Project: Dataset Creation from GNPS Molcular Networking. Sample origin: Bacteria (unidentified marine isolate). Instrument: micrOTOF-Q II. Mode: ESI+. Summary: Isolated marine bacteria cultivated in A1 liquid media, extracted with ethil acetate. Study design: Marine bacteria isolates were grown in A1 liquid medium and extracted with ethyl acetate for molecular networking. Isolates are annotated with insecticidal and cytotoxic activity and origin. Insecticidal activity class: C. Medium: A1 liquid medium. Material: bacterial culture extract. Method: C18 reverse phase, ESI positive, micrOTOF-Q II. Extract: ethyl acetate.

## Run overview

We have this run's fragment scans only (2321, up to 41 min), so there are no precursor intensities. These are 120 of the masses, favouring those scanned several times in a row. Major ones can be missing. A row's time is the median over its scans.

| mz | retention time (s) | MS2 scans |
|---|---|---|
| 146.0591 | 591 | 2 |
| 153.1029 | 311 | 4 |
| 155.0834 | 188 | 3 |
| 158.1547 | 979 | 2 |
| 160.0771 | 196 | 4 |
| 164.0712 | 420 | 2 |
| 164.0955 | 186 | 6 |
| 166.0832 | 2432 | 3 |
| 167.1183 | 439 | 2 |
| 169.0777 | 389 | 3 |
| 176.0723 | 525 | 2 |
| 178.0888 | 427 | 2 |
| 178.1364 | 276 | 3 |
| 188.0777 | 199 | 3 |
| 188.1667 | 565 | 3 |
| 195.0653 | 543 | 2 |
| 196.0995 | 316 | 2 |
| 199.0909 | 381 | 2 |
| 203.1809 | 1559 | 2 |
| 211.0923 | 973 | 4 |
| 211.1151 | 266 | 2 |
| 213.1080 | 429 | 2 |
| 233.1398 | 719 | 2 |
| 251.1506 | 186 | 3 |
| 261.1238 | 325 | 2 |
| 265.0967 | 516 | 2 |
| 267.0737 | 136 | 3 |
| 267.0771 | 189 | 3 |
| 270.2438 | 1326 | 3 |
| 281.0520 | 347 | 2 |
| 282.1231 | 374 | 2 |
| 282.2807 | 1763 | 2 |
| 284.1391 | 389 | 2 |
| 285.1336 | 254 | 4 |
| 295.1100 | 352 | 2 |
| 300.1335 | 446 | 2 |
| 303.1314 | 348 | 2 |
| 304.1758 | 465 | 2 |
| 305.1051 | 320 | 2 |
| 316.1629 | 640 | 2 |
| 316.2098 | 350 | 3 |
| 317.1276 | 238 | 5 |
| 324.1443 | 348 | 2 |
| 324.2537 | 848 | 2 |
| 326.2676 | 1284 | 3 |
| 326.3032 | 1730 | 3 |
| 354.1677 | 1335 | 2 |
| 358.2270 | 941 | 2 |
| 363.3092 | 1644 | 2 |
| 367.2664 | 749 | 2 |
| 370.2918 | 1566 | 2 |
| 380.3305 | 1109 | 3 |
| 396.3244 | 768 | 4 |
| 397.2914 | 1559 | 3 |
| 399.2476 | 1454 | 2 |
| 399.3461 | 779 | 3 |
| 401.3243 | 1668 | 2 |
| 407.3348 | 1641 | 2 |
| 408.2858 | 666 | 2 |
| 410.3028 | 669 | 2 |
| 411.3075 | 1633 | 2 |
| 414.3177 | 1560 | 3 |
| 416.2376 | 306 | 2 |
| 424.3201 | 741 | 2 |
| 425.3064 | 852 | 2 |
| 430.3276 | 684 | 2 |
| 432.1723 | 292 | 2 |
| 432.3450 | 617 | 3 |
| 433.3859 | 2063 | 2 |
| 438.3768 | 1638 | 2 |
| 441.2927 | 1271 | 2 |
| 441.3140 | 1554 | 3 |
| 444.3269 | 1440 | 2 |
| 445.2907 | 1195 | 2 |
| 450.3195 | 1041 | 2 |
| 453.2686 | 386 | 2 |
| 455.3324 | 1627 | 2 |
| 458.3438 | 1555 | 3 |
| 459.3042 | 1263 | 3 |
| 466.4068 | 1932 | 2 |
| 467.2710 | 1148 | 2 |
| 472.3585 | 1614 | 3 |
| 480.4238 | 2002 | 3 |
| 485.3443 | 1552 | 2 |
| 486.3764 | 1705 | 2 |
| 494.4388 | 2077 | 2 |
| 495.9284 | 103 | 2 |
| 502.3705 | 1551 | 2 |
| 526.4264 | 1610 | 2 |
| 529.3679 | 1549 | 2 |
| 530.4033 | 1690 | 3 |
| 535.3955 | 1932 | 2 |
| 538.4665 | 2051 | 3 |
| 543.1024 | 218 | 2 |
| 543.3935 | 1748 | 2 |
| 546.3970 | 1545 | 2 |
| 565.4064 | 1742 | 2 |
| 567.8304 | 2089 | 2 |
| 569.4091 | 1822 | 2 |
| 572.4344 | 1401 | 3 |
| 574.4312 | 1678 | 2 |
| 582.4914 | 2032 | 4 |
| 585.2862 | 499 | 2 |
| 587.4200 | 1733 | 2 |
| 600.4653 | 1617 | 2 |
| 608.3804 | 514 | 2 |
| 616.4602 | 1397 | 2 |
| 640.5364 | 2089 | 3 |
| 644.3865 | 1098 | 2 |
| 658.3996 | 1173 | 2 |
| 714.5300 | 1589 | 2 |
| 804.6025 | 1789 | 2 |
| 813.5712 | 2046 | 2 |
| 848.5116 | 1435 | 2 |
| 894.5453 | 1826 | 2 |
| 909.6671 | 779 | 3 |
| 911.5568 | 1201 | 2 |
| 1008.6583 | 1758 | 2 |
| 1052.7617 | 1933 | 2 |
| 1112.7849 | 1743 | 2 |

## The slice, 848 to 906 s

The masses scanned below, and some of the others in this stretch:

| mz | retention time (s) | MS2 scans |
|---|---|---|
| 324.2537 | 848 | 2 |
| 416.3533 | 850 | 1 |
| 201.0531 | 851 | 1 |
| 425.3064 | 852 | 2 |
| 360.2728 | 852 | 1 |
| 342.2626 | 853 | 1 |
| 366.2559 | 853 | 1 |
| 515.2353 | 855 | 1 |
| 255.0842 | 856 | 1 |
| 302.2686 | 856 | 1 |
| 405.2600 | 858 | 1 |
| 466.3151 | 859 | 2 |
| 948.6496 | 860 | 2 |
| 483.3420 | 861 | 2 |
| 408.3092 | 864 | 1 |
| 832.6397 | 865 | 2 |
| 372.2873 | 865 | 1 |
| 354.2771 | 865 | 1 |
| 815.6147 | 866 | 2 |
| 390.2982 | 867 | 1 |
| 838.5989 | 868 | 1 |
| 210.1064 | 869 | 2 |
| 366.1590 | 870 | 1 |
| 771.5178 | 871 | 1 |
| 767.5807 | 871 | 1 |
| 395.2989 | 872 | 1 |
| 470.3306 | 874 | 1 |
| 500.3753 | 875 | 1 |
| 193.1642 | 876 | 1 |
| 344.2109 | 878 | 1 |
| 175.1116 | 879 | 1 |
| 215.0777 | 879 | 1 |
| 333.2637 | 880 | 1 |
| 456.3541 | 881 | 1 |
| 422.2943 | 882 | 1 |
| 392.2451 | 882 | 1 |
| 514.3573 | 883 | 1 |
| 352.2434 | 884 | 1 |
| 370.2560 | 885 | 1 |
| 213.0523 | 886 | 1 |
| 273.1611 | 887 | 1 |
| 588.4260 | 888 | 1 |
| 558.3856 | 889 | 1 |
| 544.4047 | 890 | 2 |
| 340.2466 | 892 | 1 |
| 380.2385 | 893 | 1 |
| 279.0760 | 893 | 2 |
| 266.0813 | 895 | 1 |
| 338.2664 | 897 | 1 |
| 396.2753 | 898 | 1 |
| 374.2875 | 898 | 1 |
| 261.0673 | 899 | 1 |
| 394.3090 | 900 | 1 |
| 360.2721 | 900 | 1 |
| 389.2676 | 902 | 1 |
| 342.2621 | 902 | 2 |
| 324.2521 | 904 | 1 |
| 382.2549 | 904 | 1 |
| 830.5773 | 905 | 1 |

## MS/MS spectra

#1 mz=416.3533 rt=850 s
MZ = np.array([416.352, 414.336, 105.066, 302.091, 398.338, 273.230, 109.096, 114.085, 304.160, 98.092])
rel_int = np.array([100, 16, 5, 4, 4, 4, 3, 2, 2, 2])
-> Tentative composition C27H46NO2+.

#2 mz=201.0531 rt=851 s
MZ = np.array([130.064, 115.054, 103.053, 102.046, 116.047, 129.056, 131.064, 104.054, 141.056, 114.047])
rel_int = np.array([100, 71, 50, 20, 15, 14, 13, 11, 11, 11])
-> Losses from the precursor: C3H2O3 to 115.054. No formula scored well. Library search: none.

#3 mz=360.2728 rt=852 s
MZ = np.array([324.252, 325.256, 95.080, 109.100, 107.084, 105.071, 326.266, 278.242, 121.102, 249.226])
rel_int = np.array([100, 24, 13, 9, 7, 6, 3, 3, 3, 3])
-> C19H38NO5+; most likely C19H37NO5 as [M+H]+. No structure assigned.
Peak formulas, by exact mass: m/z 324.252 C19H34NO3+ | m/z 109.100 C8H13+ | m/z 107.084 C8H11+ | m/z 105.071 C8H9+

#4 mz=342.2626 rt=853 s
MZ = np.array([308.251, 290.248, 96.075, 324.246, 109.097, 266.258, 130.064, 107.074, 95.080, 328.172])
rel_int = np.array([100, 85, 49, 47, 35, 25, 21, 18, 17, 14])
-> Tentative composition C19H36NO4+. Another ion of the same compound would help confirm this. Much of the strong signal is not assigned to this ion.

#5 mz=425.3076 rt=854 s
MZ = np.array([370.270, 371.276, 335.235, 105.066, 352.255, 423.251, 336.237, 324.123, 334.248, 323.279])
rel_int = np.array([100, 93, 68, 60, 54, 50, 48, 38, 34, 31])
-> Losses from the precursor: 3 H2O to 371.276. No formula scored well. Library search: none.

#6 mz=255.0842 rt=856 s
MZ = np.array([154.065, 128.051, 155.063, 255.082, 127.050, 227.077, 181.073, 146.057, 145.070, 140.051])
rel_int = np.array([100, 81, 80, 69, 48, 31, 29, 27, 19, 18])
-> No formula scored well. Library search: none.

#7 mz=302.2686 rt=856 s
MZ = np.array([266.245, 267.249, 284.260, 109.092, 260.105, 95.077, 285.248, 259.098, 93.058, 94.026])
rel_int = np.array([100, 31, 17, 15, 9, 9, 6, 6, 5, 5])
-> C17H36NO3+; most likely C17H35NO3 as [M+H]+. No structure assigned.
Peak formulas, by exact mass: m/z 284.260 C17H34NO2+ | m/z 266.245 C17H32NO+

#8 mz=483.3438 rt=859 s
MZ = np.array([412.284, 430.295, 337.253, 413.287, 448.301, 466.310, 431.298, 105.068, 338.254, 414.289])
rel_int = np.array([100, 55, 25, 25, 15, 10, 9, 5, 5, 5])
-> Composition C26H47N2O6+; not identified further. Likely class: Steroids and steroid derivatives.
Peak formulas, by exact mass: m/z 466.310 C26H44NO6+ | m/z 448.301 C26H42NO5+ | m/z 430.295 C26H40NO4+ | m/z 412.284 C26H38NO3+ | m/z 337.253 C24H33O+ | m/z 105.068 C8H9+

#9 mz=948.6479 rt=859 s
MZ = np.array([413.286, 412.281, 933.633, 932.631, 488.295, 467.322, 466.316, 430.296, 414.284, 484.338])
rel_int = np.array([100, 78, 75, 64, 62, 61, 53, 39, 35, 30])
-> [2M+NH4]+ of C26H43NO6; probably glycocholic acid, CC(CCC(=O)NCC(=O)O)C1CCC2C3C(O)CC4CC(O)CCC4(C)C3CC(O)C12C or a near isomer. Likely class: Steroids and steroid derivatives. Another ion of the same compound would help confirm this.
Peak formulas, by exact mass: m/z 430.296 C26H40NO4+

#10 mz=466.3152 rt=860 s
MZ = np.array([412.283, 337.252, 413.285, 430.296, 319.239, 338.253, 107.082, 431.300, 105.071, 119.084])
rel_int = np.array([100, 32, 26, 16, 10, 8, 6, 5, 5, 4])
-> Elutes with scan 9, and the two masses fit one molecule, C26H43NO6, as [2M+NH4]+ there and [M+H]+ here. Tentatively glycocholic acid, CC(CCC(=O)NCC(=O)O)C1CCC2C3C(O)CC4CC(O)CCC4(C)C3CC(O)C12C (C26H43NO6, [M+H]+). Likely class: Steroids and steroid derivatives.
Peak formulas, by exact mass: m/z 430.296 C26H40NO4+ | m/z 412.283 C26H38NO3+ | m/z 337.252 C24H33O+ | m/z 319.239 C24H31+ | m/z 105.071 C8H9+
Ranked candidates for C26H43NO6 [M+H]+: glycocholic acid, CC(CCC(=O)NCC(=O)O)C1CCC2C3C(O)CC4CC(O)CCC4(C)C3CC(O)C12C (0.52) | CC(CCC(=O)NCC(=O)O)C1CCC2C3(O)CCC4CC(O)CCC4(C)C3CC(O)C12C (0.12) | something else (0.36)

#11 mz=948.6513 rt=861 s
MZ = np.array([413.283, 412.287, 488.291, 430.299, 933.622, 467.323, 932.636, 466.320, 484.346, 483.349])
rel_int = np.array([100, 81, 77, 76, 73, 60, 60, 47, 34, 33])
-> Tentatively glycocholic acid, CC(CCC(=O)NCC(=O)O)C1CCC2C3C(O)CC4CC(O)CCC4(C)C3CC(O)C12C (C26H43NO6, [2M+NH4]+). Likely class: Steroids and steroid derivatives. Another ion of the same compound would help confirm this.

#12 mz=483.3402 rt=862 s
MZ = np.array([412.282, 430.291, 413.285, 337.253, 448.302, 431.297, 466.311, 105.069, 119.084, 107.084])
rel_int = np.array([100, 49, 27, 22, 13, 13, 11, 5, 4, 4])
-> Comes out with scan 9, and the two masses fit one molecule, C26H43NO6, as [2M+NH4]+ there and [M+NH4]+ here. [M+NH4]+ of C26H43NO6: glycocholic acid, CC(CCC(=O)NCC(=O)O)C1CCC2C3C(O)CC4CC(O)CCC4(C)C3CC(O)C12C, or an isomer much like it. Likely class: Steroids and steroid derivatives.
Peak formulas, by exact mass: m/z 466.311 C26H44NO6+ | m/z 448.302 C26H42NO5+ | m/z 430.291 C26H40NO4+ | m/z 412.282 C26H38NO3+ | m/z 337.253 C24H33O+ | m/z 119.084 C9H11+ | m/z 105.069 C8H9+
Ranked candidates for C26H43NO6 [M+NH4]+: glycocholic acid, CC(CCC(=O)NCC(=O)O)C1CCC2C3C(O)CC4CC(O)CCC4(C)C3CC(O)C12C (0.35) | CC(CCC(=O)NCC(=O)O)C1CCC2C3(O)CCC4CC(O)CCC4(C)C3CC(O)C12C (0.15) | glycohyocholic acid, CC(CCC(=O)NCC(=O)O)C1CCC2C3C(O)C(O)C4CC(O)CCC4(C)C3CCC12C (0.13) | CC(CCC(=O)NCC(=O)O)C1CCC2C3CC(O)C4CC(O)CCC4(C)C3CC(O)C12C (0.12) | something else (0.25)

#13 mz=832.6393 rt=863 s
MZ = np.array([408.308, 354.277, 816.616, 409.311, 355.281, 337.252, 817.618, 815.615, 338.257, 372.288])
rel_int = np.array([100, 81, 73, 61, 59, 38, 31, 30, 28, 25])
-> Tentative composition C48H86N3O8+. Another ion of the same compound would help confirm this.
Peak formulas, by exact mass: m/z 815.615 C48H83N2O8+ | m/z 355.281 C21H39O4+ | m/z 338.257 C22H32N3+ | m/z 337.252 C24H33O+

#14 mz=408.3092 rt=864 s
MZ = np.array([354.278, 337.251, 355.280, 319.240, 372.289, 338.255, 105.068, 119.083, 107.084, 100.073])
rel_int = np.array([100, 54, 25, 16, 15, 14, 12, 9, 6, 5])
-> Composition C24H42NO4+; not identified further. Likely class: Steroids and steroid derivatives.
Peak formulas, by exact mass: m/z 372.289 C24H38NO2+ | m/z 354.278 C24H36NO+ | m/z 337.251 C24H33O+ | m/z 319.240 C24H31+ | m/z 119.083 C9H11+ | m/z 107.084 C8H11+ | m/z 105.068 C8H9+

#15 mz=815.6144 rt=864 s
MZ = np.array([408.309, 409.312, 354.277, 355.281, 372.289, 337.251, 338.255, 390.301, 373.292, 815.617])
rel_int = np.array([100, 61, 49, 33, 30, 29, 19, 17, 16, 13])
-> Composition C48H83N2O8+; not identified further.
Peak formulas, by exact mass: m/z 815.617 precursor | m/z 408.309 C24H42NO4+ | m/z 373.292 C21H41O5+ | m/z 372.289 C24H38NO2+ | m/z 355.281 C21H39O4+ | m/z 354.277 C24H36NO+

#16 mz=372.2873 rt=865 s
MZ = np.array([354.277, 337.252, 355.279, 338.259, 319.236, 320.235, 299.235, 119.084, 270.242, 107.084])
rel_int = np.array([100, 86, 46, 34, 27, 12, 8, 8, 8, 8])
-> Composition C24H38NO2+; not identified further. Likely class: Steroids and steroid derivatives.
Peak formulas, by exact mass: m/z 354.277 C24H36NO+ | m/z 337.252 C24H33O+ | m/z 320.235 C23H30N+ | m/z 299.235 C21H31O+ | m/z 270.242 C16H32NO2+ | m/z 119.084 C9H11+ | m/z 107.084 C8H11+

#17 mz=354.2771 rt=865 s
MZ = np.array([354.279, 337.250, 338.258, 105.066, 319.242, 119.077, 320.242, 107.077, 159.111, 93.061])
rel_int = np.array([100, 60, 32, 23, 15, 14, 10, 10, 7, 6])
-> Losses from the precursor: NH3 to 337.250. Ranked ion formulas (unconfirmed): C19H36N3O3+, score 0.59. If right, neutral C19H35N3O3, [M+H]+. Under C19H36N3O3+: peaks explained: 337.250 C19H33N2O3+, 159.111 C7H15N2O2+, 105.066 C3H9N2O2+. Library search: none.

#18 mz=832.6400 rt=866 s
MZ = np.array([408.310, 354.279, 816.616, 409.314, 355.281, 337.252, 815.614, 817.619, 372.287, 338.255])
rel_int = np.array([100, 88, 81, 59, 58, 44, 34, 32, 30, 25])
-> Tentative composition C48H86N3O8+. Another ion of the same compound would help confirm this.
Peak formulas, by exact mass: m/z 815.614 C48H83N2O8+ | m/z 409.314 C21H45O7+ | m/z 408.310 C24H42NO4+ | m/z 355.281 C21H39O4+ | m/z 354.279 C24H36NO+ | m/z 337.252 C24H33O+

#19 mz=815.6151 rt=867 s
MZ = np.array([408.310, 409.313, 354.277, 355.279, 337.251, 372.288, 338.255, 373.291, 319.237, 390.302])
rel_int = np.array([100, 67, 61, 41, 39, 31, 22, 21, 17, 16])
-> Composition C48H83N2O8+; not identified further.
Peak formulas, by exact mass: m/z 408.310 C24H42NO4+ | m/z 372.288 C24H38NO2+ | m/z 355.279 C21H39O4+ | m/z 354.277 C24H36NO+ | m/z 337.251 C24H33O+ | m/z 319.237 C19H31N2O2+

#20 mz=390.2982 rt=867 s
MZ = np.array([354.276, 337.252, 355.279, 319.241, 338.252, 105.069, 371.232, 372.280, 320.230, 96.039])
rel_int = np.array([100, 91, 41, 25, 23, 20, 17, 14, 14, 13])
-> Composition C24H40NO3+; not identified further. Likely class: Steroids and steroid derivatives.
Peak formulas, by exact mass: m/z 354.276 C24H36NO+ | m/z 337.252 C24H33O+ | m/z 319.241 C24H31+ | m/z 105.069 C8H9+
Ranked candidates: CC(CCC(N)=O)C1CCC2C3C(O)CC4CC(O)CCC4(C)C3CC(O)C12C as [M+H-H2O]+ (0.23) | CC(CCC(N)=O)C1CCC2C3C(=O)CC4CC(O)CCC4(C)C3CCC12C as [M+H]+ (0.13) | CC(CCC(N)=O)C1CCC2C3C=CC4CC(O)CCC4(C)C3CC(O)C12C as [M+H]+ (in silico) (0.04) | something else (0.60)

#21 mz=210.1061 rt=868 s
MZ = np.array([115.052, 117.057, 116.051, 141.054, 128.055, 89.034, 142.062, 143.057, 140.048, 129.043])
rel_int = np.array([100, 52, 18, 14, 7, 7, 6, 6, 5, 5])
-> Ranked ion formulas (unconfirmed): C10H16N3S+, score 0.17. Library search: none.

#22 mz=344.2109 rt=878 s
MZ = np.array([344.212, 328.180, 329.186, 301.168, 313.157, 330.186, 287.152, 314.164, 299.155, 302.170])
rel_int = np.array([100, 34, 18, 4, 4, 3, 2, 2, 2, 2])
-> Composition C23H26N3+; not identified further.
Peak formulas, by exact mass: m/z 344.212 precursor | m/z 328.180 C22H22N3+ | m/z 314.164 C21H20N3+ | m/z 301.168 C21H21N2+ | m/z 299.155 C21H19N2+ | m/z 287.152 C20H19N2+

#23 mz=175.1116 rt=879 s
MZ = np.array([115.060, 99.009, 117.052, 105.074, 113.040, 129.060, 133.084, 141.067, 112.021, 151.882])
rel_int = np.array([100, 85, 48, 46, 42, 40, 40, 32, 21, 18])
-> No formula scored well. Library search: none.

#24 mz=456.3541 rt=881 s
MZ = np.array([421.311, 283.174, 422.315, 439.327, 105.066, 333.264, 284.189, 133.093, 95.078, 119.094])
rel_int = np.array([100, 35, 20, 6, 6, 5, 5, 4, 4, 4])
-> Losses from the precursor: H2O + NH3 to 421.311. Ranked ion formulas (unconfirmed): C26H50NO3S+, score 0.09. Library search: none.

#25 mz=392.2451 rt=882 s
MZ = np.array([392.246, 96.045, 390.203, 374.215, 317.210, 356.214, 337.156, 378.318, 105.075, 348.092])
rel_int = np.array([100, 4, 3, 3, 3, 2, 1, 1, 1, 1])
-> Losses from the precursor: C2H5NO2 to 317.210. No formula scored well. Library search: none.

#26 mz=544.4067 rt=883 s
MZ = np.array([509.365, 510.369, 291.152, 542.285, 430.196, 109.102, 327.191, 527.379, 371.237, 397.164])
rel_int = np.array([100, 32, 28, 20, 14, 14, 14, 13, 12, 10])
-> Losses from the precursor: NH3 to 527.379, H2O + NH3 to 509.365. Small ions: 109.102 C8H13+. No formula scored well. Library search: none.

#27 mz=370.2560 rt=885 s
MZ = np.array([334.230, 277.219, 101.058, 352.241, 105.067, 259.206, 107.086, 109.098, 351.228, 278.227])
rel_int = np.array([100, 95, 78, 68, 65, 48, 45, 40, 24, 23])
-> Tentative composition C20H36NO5+. This scan alone may not settle the call.

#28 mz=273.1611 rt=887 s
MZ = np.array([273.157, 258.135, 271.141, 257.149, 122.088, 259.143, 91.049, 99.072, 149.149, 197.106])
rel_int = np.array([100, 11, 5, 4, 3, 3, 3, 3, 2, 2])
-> No formula scored well. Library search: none.

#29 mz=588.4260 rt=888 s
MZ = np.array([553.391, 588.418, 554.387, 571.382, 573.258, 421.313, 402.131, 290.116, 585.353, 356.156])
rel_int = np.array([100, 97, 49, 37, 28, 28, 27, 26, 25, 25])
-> Losses from the precursor: H2O + NH3 to 553.391. Ranked ion formulas (unconfirmed): C35H58NO6+, score 0.11. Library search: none.

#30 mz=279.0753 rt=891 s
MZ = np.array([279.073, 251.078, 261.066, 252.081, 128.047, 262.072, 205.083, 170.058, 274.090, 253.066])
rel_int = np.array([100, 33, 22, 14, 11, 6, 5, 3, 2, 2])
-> C16H11N2O3+; most likely C16H10N2O3 as [M+H]+. No structure assigned. This scan alone may not settle the call.
Peak formulas, by exact mass: m/z 279.073 precursor | m/z 261.066 C16H9N2O2+ | m/z 251.078 C15H11N2O2+ | m/z 170.058 C11H8NO+

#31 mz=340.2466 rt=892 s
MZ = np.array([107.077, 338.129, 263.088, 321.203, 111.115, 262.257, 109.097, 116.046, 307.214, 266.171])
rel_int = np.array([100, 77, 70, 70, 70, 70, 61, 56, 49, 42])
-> Small ions: 111.115 C8H15+. No formula scored well. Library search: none.

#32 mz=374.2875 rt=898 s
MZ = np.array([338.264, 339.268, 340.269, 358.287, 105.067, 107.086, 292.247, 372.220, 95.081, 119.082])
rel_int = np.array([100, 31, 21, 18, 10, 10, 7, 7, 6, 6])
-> Tentative composition C20H40NO5+.
Peak formulas, by exact mass: m/z 338.264 C20H36NO3+ | m/z 292.247 C15H34NO4+ | m/z 107.086 C8H11+

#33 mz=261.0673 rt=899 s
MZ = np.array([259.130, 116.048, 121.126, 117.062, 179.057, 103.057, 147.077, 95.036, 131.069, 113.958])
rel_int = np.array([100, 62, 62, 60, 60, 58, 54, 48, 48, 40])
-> Tentative composition C16H9N2O2+. Another ion of the same compound would help confirm this. Much of the strong signal is not assigned to this ion.

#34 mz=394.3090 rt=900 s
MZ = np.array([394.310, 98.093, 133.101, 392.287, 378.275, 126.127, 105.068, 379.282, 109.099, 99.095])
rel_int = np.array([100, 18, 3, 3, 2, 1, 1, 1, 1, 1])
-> Composition C27H40NO+; not identified further.

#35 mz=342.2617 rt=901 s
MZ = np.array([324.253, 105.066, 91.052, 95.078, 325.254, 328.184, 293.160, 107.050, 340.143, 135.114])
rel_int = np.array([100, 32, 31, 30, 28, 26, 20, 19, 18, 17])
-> Tentative composition C19H36NO4+. This scan alone may not settle the call. Much of the strong signal is not assigned to this ion.

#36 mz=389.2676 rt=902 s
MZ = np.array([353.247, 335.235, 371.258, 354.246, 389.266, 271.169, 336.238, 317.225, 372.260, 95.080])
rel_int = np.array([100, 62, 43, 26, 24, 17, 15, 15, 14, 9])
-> C24H37O4+; most likely C24H36O4 as [M+H]+. No structure assigned. Likely class: Steroids and steroid derivatives.
Peak formulas, by exact mass: m/z 389.266 precursor | m/z 371.258 C24H35O3+ | m/z 353.247 C24H33O2+ | m/z 335.235 C24H31O+ | m/z 317.225 C24H29+ | m/z 271.169 C18H23O2+

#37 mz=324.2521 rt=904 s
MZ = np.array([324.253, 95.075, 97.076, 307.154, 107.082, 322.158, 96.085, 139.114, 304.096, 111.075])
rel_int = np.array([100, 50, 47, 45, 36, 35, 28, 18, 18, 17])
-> Small ions: 97.076 C5H9N2+. No formula scored well. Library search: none.

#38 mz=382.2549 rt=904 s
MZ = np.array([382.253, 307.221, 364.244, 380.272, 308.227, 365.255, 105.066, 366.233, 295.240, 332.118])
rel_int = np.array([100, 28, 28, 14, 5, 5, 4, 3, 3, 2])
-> C19H37NNaO5+; most likely C19H37NO5 as [M+Na]+. No structure assigned. Another ion of the same compound would help confirm this.
Peak formulas, by exact mass: m/z 382.253 precursor | m/z 364.244 C19H35NNaO4+ | m/z 307.221 C17H32NaO3+

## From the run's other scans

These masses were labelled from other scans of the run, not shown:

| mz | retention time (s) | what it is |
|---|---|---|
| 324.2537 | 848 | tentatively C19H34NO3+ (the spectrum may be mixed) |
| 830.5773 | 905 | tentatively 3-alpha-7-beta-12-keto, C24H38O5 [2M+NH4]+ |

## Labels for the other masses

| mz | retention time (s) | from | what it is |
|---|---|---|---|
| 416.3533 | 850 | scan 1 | tentatively C27H46NO2+ |
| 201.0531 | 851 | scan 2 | unassigned |
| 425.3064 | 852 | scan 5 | unassigned |
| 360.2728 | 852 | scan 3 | probably C19H37NO5 [M+H]+ |
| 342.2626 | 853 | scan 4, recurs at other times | tentatively C19H36NO4+ (the spectrum may be mixed) (perhaps background, or a peak's tail) |
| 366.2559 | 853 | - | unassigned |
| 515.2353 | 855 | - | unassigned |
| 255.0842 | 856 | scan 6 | unassigned |
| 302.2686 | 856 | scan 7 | probably C17H35NO3 [M+H]+ |
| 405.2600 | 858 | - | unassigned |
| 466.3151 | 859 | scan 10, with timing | probably [M+H]+ of the molecule that gives 483.3420 (glycocholic acid or an isomer) |
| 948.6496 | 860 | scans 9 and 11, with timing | probably [2M+NH4]+ of the molecule that gives 483.3420 (glycocholic acid or an isomer) |
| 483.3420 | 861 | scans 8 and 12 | glycocholic acid or an isomer, C26H43NO6 [M+NH4]+ |
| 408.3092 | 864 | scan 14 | C24H42NO4+ |
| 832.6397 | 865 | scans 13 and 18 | tentatively C48H86N3O8+ |
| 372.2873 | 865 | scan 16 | C24H38NO2+ |
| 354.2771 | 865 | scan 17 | unassigned |
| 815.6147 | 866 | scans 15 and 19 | C48H83N2O8+ |
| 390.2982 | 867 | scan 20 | C24H40NO3+ |
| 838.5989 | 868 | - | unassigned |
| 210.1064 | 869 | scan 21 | unassigned |
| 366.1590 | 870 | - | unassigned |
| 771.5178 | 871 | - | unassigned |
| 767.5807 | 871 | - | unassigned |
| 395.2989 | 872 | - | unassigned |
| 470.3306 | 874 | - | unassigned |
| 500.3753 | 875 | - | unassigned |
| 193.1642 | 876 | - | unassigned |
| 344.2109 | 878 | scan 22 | C23H26N3+ |
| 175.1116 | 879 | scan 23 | unassigned |
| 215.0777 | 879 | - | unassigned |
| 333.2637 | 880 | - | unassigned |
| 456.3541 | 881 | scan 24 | unassigned |
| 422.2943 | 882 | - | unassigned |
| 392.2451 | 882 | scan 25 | unassigned |
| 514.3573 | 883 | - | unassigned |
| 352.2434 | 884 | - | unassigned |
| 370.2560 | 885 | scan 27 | tentatively C20H36NO5+ |
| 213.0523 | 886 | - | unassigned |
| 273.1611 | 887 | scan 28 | unassigned |
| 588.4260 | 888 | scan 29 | unassigned |
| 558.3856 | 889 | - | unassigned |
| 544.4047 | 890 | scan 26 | unassigned |
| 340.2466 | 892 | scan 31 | unassigned |
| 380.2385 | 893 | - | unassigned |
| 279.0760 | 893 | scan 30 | probably C16H10N2O3 [M+H]+ |
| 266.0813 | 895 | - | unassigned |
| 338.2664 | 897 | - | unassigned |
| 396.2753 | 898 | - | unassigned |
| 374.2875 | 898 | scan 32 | tentatively C20H40NO5+ |
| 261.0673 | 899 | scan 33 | tentatively C16H9N2O2+ (the spectrum may be mixed) |
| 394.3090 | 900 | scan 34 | probably C27H40NO+ |
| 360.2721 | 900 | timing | probably [M+H]+ of the molecule that gives 382.2549 (C19H37NO5) |
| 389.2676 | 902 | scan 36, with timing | probably [M+H-H2O]+ of the molecule that gives 830.5773 (tentatively 3-alpha-7-beta-12-keto) |
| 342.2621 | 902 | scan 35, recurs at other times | tentatively C19H36NO4+ (the spectrum may be mixed) (perhaps background, or a peak's tail) |
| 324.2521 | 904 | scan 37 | unassigned |
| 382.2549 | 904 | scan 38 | probably C19H37NO5 [M+Na]+ |

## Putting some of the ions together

- At 861 s, 3 masses probably come from one molecule, glycocholic acid or an isomer (C26H43NO6): 483.3420 [M+NH4]+, 466.3151 [M+H]+ and 948.6496 [2M+NH4]+.
- At 904 s, 2 masses probably come from one molecule, C19H37NO5: 382.2549 [M+Na]+ and 360.2721 [M+H]+.
- At 905 s, 2 masses probably come from one molecule, tentatively 3-alpha-7-beta-12-keto (C24H38O5): 830.5773 [2M+NH4]+ and 389.2676 [M+H-H2O]+.